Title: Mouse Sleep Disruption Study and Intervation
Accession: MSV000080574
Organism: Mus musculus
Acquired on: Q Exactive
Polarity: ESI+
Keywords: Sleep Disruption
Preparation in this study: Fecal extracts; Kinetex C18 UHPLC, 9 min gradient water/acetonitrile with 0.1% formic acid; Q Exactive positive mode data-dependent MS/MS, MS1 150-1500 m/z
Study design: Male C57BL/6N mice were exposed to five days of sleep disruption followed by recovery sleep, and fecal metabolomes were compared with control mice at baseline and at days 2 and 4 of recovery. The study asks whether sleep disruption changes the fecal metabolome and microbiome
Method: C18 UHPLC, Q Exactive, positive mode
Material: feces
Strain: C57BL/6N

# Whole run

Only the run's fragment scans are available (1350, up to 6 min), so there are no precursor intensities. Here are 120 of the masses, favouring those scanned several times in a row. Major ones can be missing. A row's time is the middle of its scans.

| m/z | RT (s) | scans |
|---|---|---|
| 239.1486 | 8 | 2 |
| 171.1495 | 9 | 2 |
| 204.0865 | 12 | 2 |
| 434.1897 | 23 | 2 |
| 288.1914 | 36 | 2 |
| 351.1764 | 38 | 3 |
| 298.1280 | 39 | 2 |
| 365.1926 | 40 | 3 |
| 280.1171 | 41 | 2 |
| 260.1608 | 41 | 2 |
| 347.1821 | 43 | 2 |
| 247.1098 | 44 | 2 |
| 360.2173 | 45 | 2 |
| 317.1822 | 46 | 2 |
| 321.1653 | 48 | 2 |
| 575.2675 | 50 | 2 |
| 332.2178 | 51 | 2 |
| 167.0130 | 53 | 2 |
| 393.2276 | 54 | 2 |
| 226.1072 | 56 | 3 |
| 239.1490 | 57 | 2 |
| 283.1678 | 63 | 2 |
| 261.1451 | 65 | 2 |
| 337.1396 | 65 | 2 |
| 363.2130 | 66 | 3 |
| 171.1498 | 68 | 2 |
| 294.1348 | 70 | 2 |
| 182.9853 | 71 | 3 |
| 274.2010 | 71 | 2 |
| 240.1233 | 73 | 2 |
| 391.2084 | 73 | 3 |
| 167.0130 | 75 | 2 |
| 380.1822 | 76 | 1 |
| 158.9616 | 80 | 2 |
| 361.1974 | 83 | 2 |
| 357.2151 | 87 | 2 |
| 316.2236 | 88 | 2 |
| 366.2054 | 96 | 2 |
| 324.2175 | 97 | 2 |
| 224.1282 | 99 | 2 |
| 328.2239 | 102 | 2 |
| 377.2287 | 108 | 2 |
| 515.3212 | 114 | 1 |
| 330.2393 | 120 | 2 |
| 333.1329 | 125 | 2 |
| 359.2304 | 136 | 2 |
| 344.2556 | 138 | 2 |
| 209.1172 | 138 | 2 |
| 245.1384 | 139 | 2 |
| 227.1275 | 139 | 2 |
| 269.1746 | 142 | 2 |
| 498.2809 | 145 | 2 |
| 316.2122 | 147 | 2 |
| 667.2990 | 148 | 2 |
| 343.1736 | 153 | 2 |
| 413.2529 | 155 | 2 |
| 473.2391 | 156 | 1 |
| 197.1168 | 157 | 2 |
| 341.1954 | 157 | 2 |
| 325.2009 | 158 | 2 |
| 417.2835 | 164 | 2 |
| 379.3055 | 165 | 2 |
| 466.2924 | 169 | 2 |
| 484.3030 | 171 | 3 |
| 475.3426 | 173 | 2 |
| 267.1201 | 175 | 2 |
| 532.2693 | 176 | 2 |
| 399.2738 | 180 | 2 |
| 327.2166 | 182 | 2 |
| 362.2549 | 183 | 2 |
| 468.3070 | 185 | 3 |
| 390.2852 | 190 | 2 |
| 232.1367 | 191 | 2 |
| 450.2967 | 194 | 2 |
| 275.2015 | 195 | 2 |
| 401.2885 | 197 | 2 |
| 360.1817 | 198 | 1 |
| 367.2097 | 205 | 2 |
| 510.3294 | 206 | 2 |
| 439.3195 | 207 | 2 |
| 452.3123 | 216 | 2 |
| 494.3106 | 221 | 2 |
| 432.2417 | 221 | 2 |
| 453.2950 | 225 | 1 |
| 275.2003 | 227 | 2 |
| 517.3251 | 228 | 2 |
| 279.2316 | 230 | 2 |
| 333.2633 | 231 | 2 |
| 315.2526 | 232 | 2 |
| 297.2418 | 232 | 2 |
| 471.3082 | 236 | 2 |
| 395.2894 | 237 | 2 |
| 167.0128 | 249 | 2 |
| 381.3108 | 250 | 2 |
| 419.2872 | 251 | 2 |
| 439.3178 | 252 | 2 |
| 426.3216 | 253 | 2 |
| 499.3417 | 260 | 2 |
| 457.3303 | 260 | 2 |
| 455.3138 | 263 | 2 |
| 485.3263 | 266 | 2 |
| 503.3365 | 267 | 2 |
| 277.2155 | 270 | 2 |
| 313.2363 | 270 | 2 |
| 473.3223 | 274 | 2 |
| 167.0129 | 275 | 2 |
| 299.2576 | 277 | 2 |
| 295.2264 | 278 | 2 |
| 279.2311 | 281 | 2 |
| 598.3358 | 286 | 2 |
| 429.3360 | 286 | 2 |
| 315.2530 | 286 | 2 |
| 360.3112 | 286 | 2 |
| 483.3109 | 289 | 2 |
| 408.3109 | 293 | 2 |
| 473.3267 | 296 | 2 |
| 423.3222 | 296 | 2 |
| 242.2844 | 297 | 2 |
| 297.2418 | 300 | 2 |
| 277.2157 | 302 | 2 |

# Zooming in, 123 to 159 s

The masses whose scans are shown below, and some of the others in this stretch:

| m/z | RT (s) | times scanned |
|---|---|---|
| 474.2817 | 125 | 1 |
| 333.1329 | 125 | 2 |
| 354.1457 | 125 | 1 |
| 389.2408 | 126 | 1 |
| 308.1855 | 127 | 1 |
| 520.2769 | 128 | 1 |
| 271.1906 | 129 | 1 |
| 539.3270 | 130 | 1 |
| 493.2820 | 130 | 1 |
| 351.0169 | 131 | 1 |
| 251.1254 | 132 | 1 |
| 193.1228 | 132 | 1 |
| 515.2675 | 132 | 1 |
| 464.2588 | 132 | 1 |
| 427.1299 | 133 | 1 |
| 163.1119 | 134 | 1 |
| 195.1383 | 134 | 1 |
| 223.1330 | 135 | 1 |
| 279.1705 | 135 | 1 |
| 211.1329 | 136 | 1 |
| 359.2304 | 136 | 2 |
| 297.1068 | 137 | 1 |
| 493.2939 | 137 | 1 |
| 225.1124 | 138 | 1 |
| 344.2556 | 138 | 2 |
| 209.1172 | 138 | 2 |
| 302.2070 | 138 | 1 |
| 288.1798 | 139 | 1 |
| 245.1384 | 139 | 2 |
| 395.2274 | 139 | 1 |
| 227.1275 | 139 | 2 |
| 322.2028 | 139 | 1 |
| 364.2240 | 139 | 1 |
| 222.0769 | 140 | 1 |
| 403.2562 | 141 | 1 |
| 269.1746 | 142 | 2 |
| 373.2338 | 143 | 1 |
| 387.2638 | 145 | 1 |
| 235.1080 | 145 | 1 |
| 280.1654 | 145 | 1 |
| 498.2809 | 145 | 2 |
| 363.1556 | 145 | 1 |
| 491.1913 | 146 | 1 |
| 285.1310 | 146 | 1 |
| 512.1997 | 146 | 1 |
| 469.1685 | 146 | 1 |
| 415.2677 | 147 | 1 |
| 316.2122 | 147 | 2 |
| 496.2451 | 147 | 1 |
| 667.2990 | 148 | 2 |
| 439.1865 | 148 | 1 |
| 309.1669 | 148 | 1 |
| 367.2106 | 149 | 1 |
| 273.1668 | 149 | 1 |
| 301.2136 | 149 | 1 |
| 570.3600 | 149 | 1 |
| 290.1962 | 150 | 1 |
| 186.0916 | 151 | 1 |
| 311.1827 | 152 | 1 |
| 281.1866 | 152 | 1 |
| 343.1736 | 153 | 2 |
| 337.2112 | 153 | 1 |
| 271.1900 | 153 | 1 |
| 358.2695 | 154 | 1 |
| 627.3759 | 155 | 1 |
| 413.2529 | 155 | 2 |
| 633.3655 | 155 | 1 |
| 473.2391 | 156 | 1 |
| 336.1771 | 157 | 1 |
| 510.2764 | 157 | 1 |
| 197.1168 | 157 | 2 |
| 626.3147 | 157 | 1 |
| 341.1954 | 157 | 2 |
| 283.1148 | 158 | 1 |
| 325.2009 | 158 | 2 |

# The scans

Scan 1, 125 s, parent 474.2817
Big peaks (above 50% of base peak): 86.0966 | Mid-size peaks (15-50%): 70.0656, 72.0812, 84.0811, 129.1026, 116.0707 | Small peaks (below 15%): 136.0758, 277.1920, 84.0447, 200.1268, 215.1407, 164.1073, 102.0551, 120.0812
Low-mass fragments fit 129.1026 C6H13N2O+, 86.0966 C5H12N+, 84.0811 C5H10N+, 72.0812 C4H10N+, 70.0656 C4H8N+. Commonly read as 86.0966 (leucine or isoleucine immonium), 84.0811 (lysine or pipecolate immonium), 70.0656 (proline immonium), though other structures fit.

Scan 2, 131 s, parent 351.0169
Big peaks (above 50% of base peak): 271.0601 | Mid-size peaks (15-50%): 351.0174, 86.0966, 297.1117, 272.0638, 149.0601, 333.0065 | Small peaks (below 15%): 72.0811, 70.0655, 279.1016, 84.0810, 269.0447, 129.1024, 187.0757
Losses from the precursor: H2O to 333.0065, SO3 to 271.0601. Low-mass fragments fit 86.0966 C5H12N+, 84.0810 C5H10N+, 72.0811 C4H10N+, 70.0655 C4H8N+. Commonly read as 86.0966 (leucine or isoleucine immonium), though other structures fit.

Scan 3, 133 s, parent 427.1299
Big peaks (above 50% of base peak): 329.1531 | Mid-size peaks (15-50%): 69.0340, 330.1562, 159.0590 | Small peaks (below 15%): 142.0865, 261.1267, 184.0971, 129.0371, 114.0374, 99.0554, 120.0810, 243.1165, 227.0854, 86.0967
Losses from the precursor: H3PO4 to 329.1531. [M+H]+ of C15H27N2O8PS; a weak lead is CC=CC(=O)SCCNC(=O)CCNC(=O)C(O)C(C)(C)COP(=O)(O)O or something close to it. Confidence 0.51. Class: Carboxylic acids and derivatives.
Candidates for C15H27N2O8PS [M+H]+, with the chance of each:
  CC=CC(=O)SCCNC(=O)CCNC(=O)C(O)C(C)(C)COP(=O)(O)O 0.36
  C=C(C)C(=O)SCCNC(=O)CCNC(=O)C(O)C(C)(C)COP(=O)(O)O (in silico) 0.04
  CC(C)(COP(=O)(O)O)C(O)C(=O)NCCC(=O)NCCSC(=O)C1CC1 (in silico) 0.03
  other 0.57

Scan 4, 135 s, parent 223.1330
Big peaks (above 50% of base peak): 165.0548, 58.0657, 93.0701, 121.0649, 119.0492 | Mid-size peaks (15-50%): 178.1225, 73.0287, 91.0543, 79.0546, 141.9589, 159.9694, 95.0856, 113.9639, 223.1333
Low-mass fragments fit 93.0701 C7H9+, 91.0543 C7H7+, 79.0546 C6H7+, 73.0287 C3H5O2+, 58.0657 C3H8N+. Commonly read as 91.0543 (benzyl or tropylium), though other structures fit.

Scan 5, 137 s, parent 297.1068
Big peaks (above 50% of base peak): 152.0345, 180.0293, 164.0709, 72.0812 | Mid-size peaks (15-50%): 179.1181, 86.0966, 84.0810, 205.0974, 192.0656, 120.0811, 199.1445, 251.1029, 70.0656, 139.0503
Low-mass fragments fit 120.0811 C8H10N+, 86.0966 C5H12N+, 84.0810 C5H10N+, 72.0812 C4H10N+, 70.0656 C4H8N+. Commonly read as 120.0811 (phenylalanine immonium), 86.0966 (leucine or isoleucine immonium), 84.0810 (lysine or pipecolate immonium), though other structures fit. Formula candidates: C13H17N2O6+, score 0.55. The first would be C13H16N2O6 as [M+H]+.

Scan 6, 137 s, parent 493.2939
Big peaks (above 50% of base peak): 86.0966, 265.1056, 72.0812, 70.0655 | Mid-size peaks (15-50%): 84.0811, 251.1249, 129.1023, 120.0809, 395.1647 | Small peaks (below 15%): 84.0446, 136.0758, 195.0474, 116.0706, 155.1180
Low-mass fragments fit 120.0809 C8H10N+, 86.0966 C5H12N+, 84.0811 C5H10N+, 72.0812 C4H10N+, 70.0655 C4H8N+. Commonly read as 120.0809 (phenylalanine immonium), 86.0966 (leucine or isoleucine immonium), 84.0811 (lysine or pipecolate immonium), though other structures fit.

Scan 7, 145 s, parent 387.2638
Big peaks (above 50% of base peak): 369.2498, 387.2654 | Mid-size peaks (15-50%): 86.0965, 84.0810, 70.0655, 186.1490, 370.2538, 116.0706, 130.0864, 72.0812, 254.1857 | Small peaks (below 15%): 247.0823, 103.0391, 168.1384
Low-mass fragments fit 116.0706 C5H10NO2+, 86.0965 C5H12N+, 84.0810 C5H10N+, 72.0812 C4H10N+, 70.0655 C4H8N+. Commonly read as 86.0965 (leucine or isoleucine immonium), 84.0810 (lysine or pipecolate immonium), 70.0655 (proline immonium), though other structures fit.

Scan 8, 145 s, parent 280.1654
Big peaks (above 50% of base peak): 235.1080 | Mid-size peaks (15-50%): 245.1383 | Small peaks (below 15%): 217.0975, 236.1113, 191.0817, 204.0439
Losses from the precursor: C2H7N to 235.1080. Ion formula probably C14H22N3O3+. Confidence 0.66.

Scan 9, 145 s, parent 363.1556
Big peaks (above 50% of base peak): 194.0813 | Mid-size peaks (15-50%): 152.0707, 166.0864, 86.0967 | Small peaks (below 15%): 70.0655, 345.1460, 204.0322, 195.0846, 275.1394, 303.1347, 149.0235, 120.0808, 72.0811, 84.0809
Losses from the precursor: H2O to 345.1460. Ion formula probably C18H23N2O6+. Confidence 0.50.

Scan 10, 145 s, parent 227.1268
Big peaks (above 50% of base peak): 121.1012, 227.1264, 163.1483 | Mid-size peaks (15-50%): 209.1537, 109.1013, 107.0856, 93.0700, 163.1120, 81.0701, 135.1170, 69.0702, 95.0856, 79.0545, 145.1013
Losses from the precursor: CH2O2 + H2O to 163.1120, C5H8O4 to 95.0856, C6H10O4 to 81.0701. Low-mass fragments fit 135.1170 C10H15+, 109.1013 C8H13+, 107.0856 C8H11+, 93.0700 C7H9+, 81.0701 C6H9+.

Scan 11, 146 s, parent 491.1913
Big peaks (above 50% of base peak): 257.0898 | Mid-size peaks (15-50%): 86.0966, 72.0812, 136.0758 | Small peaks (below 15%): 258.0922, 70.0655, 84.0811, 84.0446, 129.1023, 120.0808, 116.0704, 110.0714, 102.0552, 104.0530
Ion formula probably C24H28N4NaO6+. Confidence 0.66.

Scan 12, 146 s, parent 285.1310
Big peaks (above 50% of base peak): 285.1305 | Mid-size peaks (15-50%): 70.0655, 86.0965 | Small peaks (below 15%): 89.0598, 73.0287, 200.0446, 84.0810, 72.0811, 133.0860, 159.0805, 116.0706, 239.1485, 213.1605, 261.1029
Low-mass fragments fit 89.0598 C4H9O2+, 86.0965 C5H12N+, 84.0810 C5H10N+, 73.0287 C3H5O2+, 70.0655 C4H8N+. Commonly read as 89.0598 (polyethylene glycol unit), 86.0965 (leucine or isoleucine immonium), 84.0810 (lysine or pipecolate immonium), though other structures fit.

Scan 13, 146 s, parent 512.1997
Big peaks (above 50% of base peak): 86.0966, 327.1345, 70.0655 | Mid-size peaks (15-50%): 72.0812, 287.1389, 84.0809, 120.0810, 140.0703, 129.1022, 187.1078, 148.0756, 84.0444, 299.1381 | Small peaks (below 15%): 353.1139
Ion formula probably C26H30N3O8+. This scan alone may not settle the call. Confidence 0.71.

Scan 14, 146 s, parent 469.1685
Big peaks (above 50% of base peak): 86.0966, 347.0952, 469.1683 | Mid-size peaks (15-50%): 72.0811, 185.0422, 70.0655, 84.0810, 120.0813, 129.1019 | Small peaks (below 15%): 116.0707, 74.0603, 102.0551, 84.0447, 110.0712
Low-mass fragments fit 120.0813 C8H10N+, 86.0966 C5H12N+, 84.0810 C5H10N+, 72.0811 C4H10N+, 70.0655 C4H8N+. Commonly read as 120.0813 (phenylalanine immonium), 86.0966 (leucine or isoleucine immonium), 84.0810 (lysine or pipecolate immonium), though other structures fit.

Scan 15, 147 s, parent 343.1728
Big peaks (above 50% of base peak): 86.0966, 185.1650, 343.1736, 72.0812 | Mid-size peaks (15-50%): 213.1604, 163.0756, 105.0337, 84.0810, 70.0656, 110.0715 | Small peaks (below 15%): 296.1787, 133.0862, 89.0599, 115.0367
Low-mass fragments fit 89.0599 C4H9O2+, 86.0966 C5H12N+, 84.0810 C5H10N+, 72.0812 C4H10N+, 70.0656 C4H8N+. Commonly read as 86.0966 (leucine or isoleucine immonium), 84.0810 (lysine or pipecolate immonium), 70.0656 (proline immonium), though other structures fit.

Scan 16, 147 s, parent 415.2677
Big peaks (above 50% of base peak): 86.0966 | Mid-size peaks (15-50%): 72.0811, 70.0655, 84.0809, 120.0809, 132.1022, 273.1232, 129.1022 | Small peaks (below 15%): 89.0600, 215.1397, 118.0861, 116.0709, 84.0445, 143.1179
Low-mass fragments fit 120.0809 C8H10N+, 86.0966 C5H12N+, 84.0809 C5H10N+, 72.0811 C4H10N+, 70.0655 C4H8N+. Commonly read as 120.0809 (phenylalanine immonium), 86.0966 (leucine or isoleucine immonium), 84.0809 (lysine or pipecolate immonium), though other structures fit.

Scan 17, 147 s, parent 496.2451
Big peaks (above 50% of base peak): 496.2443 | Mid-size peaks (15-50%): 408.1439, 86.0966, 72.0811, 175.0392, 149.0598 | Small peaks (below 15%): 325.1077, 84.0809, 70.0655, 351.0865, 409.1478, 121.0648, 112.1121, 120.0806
Ion formula probably C27H34N3O6+. Confidence 0.57.
Candidates for C27H33N3O6 [M+H]+, with the chance of each:
  COc1c2ccc(c1OC)Oc1cc(ccc1O)C=CC(=O)NCCCNCCCCNC(=O)C=C2 0.09
  COc1cc2cc(OC)c1C=CC(=O)NCCCCNCCCNC(=O)C=Cc1ccc(O)c(c1)O2 0.05
  COc1cc2ccc1Oc1cc(cc(OC)c1O)C=CC(=O)NCCCCNCCCNC(=O)C=C2 (in silico) 0.04
  other 0.82

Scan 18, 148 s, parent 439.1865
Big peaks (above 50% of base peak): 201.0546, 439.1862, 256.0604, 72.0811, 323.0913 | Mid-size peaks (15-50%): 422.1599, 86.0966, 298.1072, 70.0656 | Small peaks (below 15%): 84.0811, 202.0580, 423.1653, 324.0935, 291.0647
Losses from the precursor: NH3 to 422.1599. Ion C24H27N2O6+, likely [M+H]+ of C24H26N2O6; structure open. Confidence 0.85.

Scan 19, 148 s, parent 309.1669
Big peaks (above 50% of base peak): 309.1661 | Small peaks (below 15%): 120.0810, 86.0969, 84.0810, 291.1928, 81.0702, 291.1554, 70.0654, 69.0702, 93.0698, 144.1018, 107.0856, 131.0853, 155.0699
Losses from the precursor: H2O to 291.1554. Low-mass fragments fit 120.0810 C8H10N+, 86.0969 C5H12N+, 84.0810 C5H10N+, 81.0702 C6H9+, 70.0654 C4H8N+. Commonly read as 120.0810 (phenylalanine immonium), 86.0969 (leucine or isoleucine immonium), 84.0810 (lysine or pipecolate immonium), though other structures fit. Formula candidates: C12H25N2O7+, score 0.67. The first would be C12H24N2O7 as [M+H]+.

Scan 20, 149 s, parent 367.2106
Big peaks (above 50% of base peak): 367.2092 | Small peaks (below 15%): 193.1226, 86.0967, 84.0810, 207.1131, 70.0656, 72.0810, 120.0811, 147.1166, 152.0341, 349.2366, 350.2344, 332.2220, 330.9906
Low-mass fragments fit 120.0811 C8H10N+, 86.0967 C5H12N+, 84.0810 C5H10N+, 72.0810 C4H10N+, 70.0656 C4H8N+. Commonly read as 120.0811 (phenylalanine immonium), 86.0967 (leucine or isoleucine immonium), 84.0810 (lysine or pipecolate immonium), though other structures fit.

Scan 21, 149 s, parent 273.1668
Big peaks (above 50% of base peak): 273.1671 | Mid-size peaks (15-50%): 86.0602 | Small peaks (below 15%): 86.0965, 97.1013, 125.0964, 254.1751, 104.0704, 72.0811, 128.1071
Reads as inorganic or metal-containing ion. This scan alone may not settle the call. Confidence 0.78.

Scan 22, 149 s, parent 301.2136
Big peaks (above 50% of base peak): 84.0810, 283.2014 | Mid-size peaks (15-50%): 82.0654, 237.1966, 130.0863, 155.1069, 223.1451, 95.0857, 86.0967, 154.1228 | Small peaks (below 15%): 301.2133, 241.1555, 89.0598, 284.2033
Losses from the precursor: CH2O2 + H2O to 237.1966. Ion C15H29N2O4+, likely [M+H]+ of C15H28N2O4; structure open. Confidence 0.83. Class: Carboxylic acids and derivatives.

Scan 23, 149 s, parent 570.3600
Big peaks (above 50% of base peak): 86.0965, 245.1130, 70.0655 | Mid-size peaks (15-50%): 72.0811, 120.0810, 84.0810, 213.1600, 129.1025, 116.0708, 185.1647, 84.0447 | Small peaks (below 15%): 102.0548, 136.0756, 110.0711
Low-mass fragments fit 120.0810 C8H10N+, 86.0965 C5H12N+, 84.0810 C5H10N+, 72.0811 C4H10N+, 70.0655 C4H8N+. Commonly read as 120.0810 (phenylalanine immonium), 86.0965 (leucine or isoleucine immonium), 84.0810 (lysine or pipecolate immonium), though other structures fit.

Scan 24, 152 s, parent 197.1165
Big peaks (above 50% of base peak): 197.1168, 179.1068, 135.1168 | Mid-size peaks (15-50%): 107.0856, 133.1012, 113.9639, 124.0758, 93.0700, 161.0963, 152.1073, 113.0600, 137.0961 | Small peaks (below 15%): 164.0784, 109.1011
Tentative: Loliolide (C11H16O3, [M+H]+), O=C1C=C2C(C)(C)CC(O)CC2(C)O1, or a close isomer. Belongs to Organoheterocyclic compounds > Benzofurans.

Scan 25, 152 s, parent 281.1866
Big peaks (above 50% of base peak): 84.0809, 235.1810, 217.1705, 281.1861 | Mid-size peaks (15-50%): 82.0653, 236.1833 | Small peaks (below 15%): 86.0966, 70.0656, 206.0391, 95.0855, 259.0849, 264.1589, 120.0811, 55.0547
Ion formula probably C15H25N2O3+. Confidence 0.62.

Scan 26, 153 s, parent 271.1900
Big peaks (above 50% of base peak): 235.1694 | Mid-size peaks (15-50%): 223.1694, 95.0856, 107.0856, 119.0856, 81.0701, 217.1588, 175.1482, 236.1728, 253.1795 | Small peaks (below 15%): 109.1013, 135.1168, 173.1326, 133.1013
Ion C15H27O4+, likely [M+H]+ of C15H26O4; structure open. Confidence 0.90.
Candidates for C15H26O4 [M+H]+, with the chance of each:
  CC1CCC2C(C)(C)CC(C)(CO)C2(O)C1C(=O)O 0.05
  CC1(CO)C(O)CCC2(C)C1CCCC21OCCO1 0.05
  other 0.90

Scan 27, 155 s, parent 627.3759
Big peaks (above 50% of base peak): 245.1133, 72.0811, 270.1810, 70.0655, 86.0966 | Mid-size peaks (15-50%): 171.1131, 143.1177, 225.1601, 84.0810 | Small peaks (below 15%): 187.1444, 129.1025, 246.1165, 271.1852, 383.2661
Ion C29H51N6O9+, likely [M+H]+ of C29H50N6O9; structure open. Confidence 0.93. Class: Polypeptides.

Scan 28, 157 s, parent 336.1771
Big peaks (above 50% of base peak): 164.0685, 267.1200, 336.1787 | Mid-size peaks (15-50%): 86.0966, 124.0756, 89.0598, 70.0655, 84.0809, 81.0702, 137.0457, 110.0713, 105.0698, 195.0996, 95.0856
Low-mass fragments fit 89.0598 C4H9O2+, 86.0966 C5H12N+, 84.0809 C5H10N+, 81.0702 C6H9+, 70.0655 C4H8N+. Commonly read as 89.0598 (polyethylene glycol unit), 86.0966 (leucine or isoleucine immonium), 84.0809 (lysine or pipecolate immonium), though other structures fit. Formula candidates: C13H26N3O7+, score 0.09.

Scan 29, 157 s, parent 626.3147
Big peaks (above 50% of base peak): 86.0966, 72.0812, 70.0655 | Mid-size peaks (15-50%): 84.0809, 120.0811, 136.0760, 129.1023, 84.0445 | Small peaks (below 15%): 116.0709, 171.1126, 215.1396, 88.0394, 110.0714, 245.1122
Low-mass fragments fit 120.0811 C8H10N+, 86.0966 C5H12N+, 84.0809 C5H10N+, 72.0812 C4H10N+, 70.0655 C4H8N+. Commonly read as 120.0811 (phenylalanine immonium), 86.0966 (leucine or isoleucine immonium), 84.0809 (lysine or pipecolate immonium), though other structures fit.

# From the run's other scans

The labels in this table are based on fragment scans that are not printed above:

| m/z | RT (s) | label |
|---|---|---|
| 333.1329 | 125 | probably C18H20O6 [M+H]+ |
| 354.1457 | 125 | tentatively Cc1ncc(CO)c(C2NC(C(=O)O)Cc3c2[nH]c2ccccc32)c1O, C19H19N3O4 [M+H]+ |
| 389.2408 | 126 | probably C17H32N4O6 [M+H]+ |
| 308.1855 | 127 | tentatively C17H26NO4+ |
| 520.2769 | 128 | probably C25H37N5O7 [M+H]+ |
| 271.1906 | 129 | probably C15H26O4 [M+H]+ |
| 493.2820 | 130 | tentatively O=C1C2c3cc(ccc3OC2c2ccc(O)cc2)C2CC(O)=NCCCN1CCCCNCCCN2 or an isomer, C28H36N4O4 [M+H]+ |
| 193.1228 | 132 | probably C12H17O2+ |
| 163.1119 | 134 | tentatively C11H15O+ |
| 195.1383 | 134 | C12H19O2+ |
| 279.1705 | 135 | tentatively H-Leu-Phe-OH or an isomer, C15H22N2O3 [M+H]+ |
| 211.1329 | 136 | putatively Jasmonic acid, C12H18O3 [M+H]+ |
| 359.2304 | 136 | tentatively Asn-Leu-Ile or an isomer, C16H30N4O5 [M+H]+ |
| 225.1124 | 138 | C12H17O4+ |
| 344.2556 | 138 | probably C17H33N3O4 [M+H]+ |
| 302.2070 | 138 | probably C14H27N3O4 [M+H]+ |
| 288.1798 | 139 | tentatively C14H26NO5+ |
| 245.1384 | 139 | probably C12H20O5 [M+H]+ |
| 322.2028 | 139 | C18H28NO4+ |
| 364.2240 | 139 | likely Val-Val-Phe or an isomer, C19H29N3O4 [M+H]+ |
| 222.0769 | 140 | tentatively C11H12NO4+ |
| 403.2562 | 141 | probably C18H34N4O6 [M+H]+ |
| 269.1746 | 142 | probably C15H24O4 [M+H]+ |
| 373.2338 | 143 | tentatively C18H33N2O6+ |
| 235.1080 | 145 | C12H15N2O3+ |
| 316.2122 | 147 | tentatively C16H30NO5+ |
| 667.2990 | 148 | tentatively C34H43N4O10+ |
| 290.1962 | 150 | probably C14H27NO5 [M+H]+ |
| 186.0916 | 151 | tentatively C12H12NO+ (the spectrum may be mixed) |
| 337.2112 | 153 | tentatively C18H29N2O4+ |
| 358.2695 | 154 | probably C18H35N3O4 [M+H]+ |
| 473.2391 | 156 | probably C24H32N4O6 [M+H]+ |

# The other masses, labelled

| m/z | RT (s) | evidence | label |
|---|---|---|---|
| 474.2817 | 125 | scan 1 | unassigned |
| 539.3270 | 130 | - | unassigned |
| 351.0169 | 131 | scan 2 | unassigned |
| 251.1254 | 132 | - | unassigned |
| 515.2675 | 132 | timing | probably [M+Na]+ of the molecule that gives 493.2820 (C28H36N4O4) |
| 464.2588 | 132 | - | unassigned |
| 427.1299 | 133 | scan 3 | tentatively CC=CC(=O)SCCNC(=O)CCNC(=O)C(O)C(C)(C)COP(=O)(O)O or an isomer, C15H27N2O8PS [M+H]+ |
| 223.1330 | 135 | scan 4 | unassigned |
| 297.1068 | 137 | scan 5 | unassigned |
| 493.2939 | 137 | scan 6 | unassigned |
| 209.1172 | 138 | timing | probably [M+H-2H2O]+ of the molecule that gives 245.1384 (C12H20O5) |
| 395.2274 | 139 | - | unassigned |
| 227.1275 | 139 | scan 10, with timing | probably [M+H-H2O]+ of the molecule that gives 245.1384 (C12H20O5) |
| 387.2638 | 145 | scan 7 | unassigned |
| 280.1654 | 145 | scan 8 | tentatively C14H22N3O3+ |
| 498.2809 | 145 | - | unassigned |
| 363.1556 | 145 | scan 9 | tentatively C18H23N2O6+ |
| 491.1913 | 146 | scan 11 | tentatively C24H28N4NaO6+ |
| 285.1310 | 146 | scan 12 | unassigned |
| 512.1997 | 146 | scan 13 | tentatively C26H30N3O8+ |
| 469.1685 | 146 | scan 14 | unassigned |
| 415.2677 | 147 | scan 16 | unassigned |
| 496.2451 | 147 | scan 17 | tentatively C27H34N3O6+ |
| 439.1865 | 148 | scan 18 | probably C24H26N2O6 [M+H]+ |
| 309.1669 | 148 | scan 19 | unassigned |
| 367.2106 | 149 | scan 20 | unassigned |
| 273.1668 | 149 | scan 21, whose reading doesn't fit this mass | unassigned |
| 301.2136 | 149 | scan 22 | probably C15H28N2O4 [M+H]+ |
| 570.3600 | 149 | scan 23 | unassigned |
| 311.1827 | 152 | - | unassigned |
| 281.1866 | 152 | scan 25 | tentatively C15H25N2O3+ |
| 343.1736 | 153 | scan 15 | unassigned |
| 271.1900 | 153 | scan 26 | probably C15H26O4 [M+H]+ |
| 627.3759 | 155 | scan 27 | probably C29H50N6O9 [M+H]+ |
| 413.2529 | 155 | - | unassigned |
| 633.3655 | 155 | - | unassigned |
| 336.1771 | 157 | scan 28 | unassigned |
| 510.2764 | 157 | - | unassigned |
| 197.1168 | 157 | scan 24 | tentatively Loliolide or an isomer, C11H16O3 [M+H]+ |
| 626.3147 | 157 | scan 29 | unassigned |
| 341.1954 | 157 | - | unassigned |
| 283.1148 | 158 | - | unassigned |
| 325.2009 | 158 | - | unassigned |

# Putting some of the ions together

- At 130 s, 2 masses probably come from one molecule, tentatively O=C1C2c3cc(ccc3OC2c2ccc(O)cc2)C2CC(O)=NCCCN1CCCCNCCCN2 or an isomer (C28H36N4O4): 493.2820 [M+H]+ and 515.2675 [M+Na]+.
- At 139 s, 3 masses probably come from one molecule, C12H20O5: 245.1384 [M+H]+, 227.1275 [M+H-H2O]+ and 209.1172 [M+H-2H2O]+.